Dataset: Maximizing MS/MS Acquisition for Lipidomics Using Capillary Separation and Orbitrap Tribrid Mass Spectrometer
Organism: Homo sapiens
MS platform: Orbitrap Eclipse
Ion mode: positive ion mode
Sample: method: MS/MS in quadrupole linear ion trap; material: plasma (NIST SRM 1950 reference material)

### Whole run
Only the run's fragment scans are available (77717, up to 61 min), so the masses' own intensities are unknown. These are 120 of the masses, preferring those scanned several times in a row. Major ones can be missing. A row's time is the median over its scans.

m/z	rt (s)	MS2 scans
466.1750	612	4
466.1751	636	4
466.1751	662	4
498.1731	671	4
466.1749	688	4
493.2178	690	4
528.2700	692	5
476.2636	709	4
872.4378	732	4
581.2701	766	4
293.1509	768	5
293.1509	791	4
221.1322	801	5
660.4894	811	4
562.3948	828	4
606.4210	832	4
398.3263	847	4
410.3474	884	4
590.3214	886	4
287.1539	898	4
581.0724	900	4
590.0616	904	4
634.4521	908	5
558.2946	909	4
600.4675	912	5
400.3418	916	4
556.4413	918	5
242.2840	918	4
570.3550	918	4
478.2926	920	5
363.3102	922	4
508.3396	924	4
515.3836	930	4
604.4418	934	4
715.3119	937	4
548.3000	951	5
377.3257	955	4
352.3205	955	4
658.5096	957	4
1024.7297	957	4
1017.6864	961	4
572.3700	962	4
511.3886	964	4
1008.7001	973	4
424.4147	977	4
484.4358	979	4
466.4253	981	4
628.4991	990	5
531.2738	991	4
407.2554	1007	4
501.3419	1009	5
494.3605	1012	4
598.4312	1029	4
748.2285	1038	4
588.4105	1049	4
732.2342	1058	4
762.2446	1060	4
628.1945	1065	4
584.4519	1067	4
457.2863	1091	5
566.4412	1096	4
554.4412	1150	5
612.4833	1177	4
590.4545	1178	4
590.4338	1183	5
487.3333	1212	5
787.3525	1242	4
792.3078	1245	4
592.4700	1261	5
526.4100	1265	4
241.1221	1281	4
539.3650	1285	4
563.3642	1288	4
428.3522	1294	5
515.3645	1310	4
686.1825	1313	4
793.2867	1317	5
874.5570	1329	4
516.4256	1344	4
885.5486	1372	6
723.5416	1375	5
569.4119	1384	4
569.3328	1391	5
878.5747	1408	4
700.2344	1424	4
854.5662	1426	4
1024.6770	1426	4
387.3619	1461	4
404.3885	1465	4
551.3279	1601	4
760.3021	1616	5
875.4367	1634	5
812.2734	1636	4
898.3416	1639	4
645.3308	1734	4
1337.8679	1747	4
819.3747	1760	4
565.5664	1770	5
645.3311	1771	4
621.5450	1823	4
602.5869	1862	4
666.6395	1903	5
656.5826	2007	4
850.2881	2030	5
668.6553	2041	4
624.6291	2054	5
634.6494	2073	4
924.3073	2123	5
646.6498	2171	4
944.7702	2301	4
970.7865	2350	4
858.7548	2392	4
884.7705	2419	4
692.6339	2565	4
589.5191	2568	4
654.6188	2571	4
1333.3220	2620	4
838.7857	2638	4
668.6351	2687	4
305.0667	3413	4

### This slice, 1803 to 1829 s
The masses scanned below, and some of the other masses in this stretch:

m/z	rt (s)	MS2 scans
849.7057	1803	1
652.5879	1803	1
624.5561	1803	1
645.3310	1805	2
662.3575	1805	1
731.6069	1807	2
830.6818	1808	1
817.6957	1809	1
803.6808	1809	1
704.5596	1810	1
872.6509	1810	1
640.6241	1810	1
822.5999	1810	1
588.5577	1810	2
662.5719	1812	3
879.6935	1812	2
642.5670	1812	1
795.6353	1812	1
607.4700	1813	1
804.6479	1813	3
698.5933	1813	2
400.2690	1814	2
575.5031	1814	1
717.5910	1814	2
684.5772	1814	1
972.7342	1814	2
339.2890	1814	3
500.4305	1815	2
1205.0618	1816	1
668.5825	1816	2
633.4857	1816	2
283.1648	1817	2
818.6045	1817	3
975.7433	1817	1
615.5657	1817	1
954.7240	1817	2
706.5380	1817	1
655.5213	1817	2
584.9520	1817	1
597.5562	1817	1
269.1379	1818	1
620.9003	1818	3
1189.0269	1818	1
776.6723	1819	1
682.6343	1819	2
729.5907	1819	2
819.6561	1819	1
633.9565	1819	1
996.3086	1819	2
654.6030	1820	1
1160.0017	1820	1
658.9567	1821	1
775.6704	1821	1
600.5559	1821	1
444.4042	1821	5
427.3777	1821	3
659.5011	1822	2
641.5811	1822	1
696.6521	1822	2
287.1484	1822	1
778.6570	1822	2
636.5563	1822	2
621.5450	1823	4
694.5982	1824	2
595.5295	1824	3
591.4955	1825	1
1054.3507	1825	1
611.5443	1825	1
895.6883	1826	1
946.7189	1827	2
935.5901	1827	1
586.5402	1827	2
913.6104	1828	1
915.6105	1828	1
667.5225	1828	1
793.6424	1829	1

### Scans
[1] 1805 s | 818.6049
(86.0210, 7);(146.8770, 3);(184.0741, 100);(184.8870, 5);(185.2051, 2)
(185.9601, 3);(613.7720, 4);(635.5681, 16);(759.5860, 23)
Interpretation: Level 3: PC O-40:7 | C48H84NO7P | [M+H]+.

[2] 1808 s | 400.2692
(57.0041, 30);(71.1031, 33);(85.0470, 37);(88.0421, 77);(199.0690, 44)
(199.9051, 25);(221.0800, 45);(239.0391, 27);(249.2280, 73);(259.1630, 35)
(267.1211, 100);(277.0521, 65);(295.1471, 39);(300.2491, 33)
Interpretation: Tentative composition C21H38NO6+. A better scan would help confirm this. Much of the strong signal is not assigned to this ion.

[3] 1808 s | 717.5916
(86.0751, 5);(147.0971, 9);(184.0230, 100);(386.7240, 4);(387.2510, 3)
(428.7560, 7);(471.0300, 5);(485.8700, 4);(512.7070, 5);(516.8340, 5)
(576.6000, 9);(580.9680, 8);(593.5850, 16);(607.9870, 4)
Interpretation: Tentative composition C40H82N2O6P+.

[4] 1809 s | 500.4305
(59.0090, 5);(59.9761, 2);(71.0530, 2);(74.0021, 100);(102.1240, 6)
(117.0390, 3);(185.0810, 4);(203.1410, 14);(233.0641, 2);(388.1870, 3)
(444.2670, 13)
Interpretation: Formula candidates: C29H58NO5+ 0.23.

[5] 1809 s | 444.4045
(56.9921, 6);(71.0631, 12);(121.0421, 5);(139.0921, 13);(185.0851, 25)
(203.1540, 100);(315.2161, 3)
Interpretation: Tentative composition C26H54NO4+. A better scan would help confirm this. Much of the strong signal is not assigned to this ion.

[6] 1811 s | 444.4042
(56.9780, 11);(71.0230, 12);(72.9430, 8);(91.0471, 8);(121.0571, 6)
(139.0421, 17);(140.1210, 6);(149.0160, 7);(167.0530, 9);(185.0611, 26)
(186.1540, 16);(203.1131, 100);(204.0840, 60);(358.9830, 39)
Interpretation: Tentative composition C26H54NO4+. A better scan would help confirm this. Much of the strong signal is not assigned to this ion.

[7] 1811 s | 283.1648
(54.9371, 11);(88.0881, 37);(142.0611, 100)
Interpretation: Tentative composition C14H23N2O4+. A better scan would help confirm this.
Ranked candidates for C7H11NO2 [2M+H]+: 0.24 1-morpholin-4-ylprop-2-en-1-one, C=CC(=O)N1CCOCC1 | 0.76 none of these

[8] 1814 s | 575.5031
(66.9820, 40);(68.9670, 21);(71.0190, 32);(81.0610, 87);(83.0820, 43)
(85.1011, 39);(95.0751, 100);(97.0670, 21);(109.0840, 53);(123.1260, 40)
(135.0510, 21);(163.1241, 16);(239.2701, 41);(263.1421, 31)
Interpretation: Unknown.

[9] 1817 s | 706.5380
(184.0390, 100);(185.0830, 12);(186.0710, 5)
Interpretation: A weak lead: PC 30:0, C38H76NO8P, [M+H]+.
Assigned peaks: 184.0390 = C11H6NO2+ | 185.0830 = C12H11NO+•

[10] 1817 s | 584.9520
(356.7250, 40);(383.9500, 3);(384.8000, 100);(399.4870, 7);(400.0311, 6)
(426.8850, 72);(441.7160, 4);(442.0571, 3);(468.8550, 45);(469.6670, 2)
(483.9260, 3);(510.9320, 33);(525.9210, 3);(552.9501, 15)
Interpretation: Reads as inorganic or metal-containing ion.

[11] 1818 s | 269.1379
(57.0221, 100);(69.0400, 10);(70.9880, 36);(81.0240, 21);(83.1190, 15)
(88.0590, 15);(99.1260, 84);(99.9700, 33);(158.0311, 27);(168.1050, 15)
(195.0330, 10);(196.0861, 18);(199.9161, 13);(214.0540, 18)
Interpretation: No confident match or formula.

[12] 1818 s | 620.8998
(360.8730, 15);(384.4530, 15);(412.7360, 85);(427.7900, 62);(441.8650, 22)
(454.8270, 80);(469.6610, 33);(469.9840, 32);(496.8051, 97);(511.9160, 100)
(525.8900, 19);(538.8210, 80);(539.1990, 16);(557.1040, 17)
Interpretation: Reads as inorganic or metal-containing ion.

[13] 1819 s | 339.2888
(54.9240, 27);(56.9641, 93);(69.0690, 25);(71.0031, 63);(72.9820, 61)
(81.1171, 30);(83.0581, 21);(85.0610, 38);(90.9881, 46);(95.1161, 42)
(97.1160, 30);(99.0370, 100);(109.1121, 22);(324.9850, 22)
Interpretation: Tentative composition C21H39O3+. A better scan would help confirm this. Much of the strong signal is not assigned to this ion.

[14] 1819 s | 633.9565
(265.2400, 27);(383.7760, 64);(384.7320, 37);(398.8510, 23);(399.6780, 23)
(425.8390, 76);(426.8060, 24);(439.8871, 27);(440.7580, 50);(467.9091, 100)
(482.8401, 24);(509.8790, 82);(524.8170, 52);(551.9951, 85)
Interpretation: Reads as inorganic or metal-containing ion.

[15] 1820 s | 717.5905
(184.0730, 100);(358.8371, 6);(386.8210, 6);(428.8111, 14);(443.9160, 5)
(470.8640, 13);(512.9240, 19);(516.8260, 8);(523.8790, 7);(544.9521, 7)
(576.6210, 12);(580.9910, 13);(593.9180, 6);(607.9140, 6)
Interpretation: Level 3: SM 35:1;O2 | C40H81N2O6P | [M+H]+.
Assigned peaks: 184.0730 = C5H15NO4P+

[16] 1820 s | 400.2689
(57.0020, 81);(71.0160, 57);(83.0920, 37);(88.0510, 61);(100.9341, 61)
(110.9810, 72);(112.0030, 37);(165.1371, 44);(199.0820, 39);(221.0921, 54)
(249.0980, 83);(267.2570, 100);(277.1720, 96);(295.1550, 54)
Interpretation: Tentative composition C21H38NO6+. A better scan would help confirm this. Much of the strong signal is not assigned to this ion.

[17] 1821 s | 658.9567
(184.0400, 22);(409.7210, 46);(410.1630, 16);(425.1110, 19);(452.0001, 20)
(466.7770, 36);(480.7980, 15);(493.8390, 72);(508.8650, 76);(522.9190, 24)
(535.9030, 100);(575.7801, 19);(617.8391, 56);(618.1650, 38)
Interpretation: Reads as inorganic or metal-containing ion.

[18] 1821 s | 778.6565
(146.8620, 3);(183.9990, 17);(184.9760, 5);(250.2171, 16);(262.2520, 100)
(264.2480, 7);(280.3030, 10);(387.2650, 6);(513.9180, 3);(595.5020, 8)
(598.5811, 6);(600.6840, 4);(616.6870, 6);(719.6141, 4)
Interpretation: Likely the lipid HexCer 41:2;O2 (C47H89NO8, [M+H-H2O]+).
Assigned peaks: 183.9990 = C7H4O6+• | 262.2520 = C18H32N+ | 719.6141 = C45H83O6+ loss of C2H5NO

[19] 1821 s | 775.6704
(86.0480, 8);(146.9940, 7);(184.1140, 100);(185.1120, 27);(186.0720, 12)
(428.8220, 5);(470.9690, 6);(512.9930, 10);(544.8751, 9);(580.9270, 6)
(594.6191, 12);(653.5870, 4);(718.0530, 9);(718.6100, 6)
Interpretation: Tentative composition C44H92N2O6P+. A better scan would help confirm this.

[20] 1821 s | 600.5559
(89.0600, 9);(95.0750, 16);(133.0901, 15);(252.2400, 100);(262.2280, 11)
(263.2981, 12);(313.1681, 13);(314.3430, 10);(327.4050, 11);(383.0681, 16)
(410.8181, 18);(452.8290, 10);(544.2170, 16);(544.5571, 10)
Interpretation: Tentative composition C36H74NO5+. Much of the strong signal is not assigned to this ion.

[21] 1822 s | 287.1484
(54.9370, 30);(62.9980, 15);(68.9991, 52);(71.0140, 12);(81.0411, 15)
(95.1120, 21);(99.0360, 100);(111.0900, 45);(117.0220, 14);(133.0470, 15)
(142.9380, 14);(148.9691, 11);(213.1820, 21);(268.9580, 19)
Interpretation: No confident match or formula.

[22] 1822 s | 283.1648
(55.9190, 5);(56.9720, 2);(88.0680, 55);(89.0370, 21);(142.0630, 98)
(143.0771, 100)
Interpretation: Tentative composition C14H23N2O4+. A better scan would help confirm this. Much of the strong signal is not assigned to this ion.

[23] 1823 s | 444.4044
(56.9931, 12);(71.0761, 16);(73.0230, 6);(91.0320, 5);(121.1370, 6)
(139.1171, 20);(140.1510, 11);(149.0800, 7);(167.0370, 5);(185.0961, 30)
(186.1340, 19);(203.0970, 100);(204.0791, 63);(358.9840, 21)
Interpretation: Tentative composition C26H54NO4+. Much of the strong signal is not assigned to this ion.

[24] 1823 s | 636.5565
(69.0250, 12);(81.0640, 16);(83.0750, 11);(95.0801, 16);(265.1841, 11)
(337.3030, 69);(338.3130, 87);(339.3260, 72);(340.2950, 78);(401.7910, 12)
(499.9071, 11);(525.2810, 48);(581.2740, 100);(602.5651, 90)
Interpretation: Tentative composition C39H74NO5+. Much of the strong signal is not assigned to this ion.

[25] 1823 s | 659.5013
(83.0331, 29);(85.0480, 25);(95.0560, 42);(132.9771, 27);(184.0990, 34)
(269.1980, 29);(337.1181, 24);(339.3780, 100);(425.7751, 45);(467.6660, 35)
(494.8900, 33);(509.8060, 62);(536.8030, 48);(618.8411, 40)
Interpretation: Tentative composition C39H72KO5+. This ion alone may not settle the call. Much of the strong signal is not assigned to this ion.

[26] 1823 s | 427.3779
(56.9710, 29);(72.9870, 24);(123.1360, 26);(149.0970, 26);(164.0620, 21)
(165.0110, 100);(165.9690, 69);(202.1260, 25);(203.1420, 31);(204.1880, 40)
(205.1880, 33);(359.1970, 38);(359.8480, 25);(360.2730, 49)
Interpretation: Tentative composition C26H51O4+. Much of the strong signal is not assigned to this ion.

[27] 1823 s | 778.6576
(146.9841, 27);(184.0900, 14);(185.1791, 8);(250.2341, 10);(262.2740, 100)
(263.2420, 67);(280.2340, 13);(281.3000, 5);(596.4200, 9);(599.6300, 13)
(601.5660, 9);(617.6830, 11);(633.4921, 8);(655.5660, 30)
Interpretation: Tentative composition C47H88NO7+. A better scan would help confirm this. Much of the strong signal is not assigned to this ion.

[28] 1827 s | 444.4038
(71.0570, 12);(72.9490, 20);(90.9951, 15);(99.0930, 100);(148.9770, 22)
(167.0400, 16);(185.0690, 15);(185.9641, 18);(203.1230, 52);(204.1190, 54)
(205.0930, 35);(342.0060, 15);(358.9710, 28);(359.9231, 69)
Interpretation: Tentative composition C26H54NO4+. A better scan would help confirm this. Much of the strong signal is not assigned to this ion.

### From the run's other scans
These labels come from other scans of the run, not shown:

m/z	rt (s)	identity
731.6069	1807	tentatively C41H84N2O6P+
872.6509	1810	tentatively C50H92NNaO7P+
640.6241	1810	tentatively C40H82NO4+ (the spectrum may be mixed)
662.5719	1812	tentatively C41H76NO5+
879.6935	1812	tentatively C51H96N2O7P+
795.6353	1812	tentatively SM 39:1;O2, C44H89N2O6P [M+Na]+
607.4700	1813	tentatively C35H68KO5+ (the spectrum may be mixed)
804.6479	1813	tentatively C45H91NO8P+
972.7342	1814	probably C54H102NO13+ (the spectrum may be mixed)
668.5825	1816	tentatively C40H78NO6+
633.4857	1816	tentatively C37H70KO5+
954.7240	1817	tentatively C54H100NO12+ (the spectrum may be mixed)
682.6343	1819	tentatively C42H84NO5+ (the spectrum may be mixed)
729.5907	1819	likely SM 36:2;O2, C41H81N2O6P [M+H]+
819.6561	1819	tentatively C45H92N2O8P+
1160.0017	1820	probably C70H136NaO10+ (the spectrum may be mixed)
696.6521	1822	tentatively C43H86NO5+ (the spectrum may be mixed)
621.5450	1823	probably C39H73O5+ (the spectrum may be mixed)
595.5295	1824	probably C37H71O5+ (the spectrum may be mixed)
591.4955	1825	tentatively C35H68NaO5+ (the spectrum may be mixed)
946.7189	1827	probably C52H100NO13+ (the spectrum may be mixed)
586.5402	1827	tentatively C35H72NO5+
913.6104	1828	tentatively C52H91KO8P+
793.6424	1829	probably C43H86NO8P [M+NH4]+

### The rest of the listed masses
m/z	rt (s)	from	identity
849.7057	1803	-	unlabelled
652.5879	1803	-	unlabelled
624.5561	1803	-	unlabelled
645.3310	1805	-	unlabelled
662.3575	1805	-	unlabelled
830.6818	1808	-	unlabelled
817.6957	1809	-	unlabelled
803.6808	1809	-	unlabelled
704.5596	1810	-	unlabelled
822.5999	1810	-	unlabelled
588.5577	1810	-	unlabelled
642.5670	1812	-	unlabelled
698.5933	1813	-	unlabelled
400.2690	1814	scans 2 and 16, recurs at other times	tentatively C21H38NO6+ (the spectrum may be mixed) (perhaps background, or a peak's tail)
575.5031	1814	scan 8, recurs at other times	unlabelled (perhaps background, or a peak's tail)
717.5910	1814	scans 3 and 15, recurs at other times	SM 35:1;O2, C40H81N2O6P [M+H]+ (perhaps background, or a peak's tail)
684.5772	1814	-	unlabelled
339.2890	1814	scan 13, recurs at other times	tentatively C21H39O3+ (the spectrum may be mixed) (perhaps background, or a peak's tail)
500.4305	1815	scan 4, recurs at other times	unlabelled (perhaps background, or a peak's tail)
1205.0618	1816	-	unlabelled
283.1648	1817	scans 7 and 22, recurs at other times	tentatively C14H23N2O4+ (perhaps background, or a peak's tail)
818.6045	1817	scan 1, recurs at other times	PC O-40:7, C48H84NO7P [M+H]+ (perhaps background, or a peak's tail)
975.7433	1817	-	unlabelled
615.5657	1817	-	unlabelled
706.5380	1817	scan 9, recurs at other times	tentatively PC 30:0, C38H76NO8P [M+H]+ (perhaps background, or a peak's tail)
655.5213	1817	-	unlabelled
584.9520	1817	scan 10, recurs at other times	probably an inorganic or metal-containing ion (perhaps background, or a peak's tail)
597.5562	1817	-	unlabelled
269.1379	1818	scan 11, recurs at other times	unlabelled (perhaps background, or a peak's tail)
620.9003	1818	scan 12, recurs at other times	probably an inorganic or metal-containing ion (perhaps background, or a peak's tail)
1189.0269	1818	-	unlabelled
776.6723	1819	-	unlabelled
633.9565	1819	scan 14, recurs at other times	probably an inorganic or metal-containing ion (perhaps background, or a peak's tail)
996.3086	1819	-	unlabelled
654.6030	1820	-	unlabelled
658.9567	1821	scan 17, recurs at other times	probably an inorganic or metal-containing ion (perhaps background, or a peak's tail)
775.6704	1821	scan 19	tentatively C44H92N2O6P+
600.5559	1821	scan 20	tentatively C36H74NO5+ (the spectrum may be mixed)
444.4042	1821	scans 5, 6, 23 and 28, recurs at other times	tentatively C26H54NO4+ (the spectrum may be mixed) (perhaps background, or a peak's tail)
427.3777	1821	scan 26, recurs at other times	tentatively C26H51O4+ (the spectrum may be mixed) (perhaps background, or a peak's tail)
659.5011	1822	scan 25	tentatively C39H72KO5+ (the spectrum may be mixed)
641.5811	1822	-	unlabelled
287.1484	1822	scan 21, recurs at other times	unlabelled (perhaps background, or a peak's tail)
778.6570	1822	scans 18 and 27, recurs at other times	likely HexCer 41:2;O2, C47H89NO8 [M+H-H2O]+ (perhaps background, or a peak's tail)
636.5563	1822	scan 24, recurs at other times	tentatively C39H74NO5+ (the spectrum may be mixed) (perhaps background, or a peak's tail)
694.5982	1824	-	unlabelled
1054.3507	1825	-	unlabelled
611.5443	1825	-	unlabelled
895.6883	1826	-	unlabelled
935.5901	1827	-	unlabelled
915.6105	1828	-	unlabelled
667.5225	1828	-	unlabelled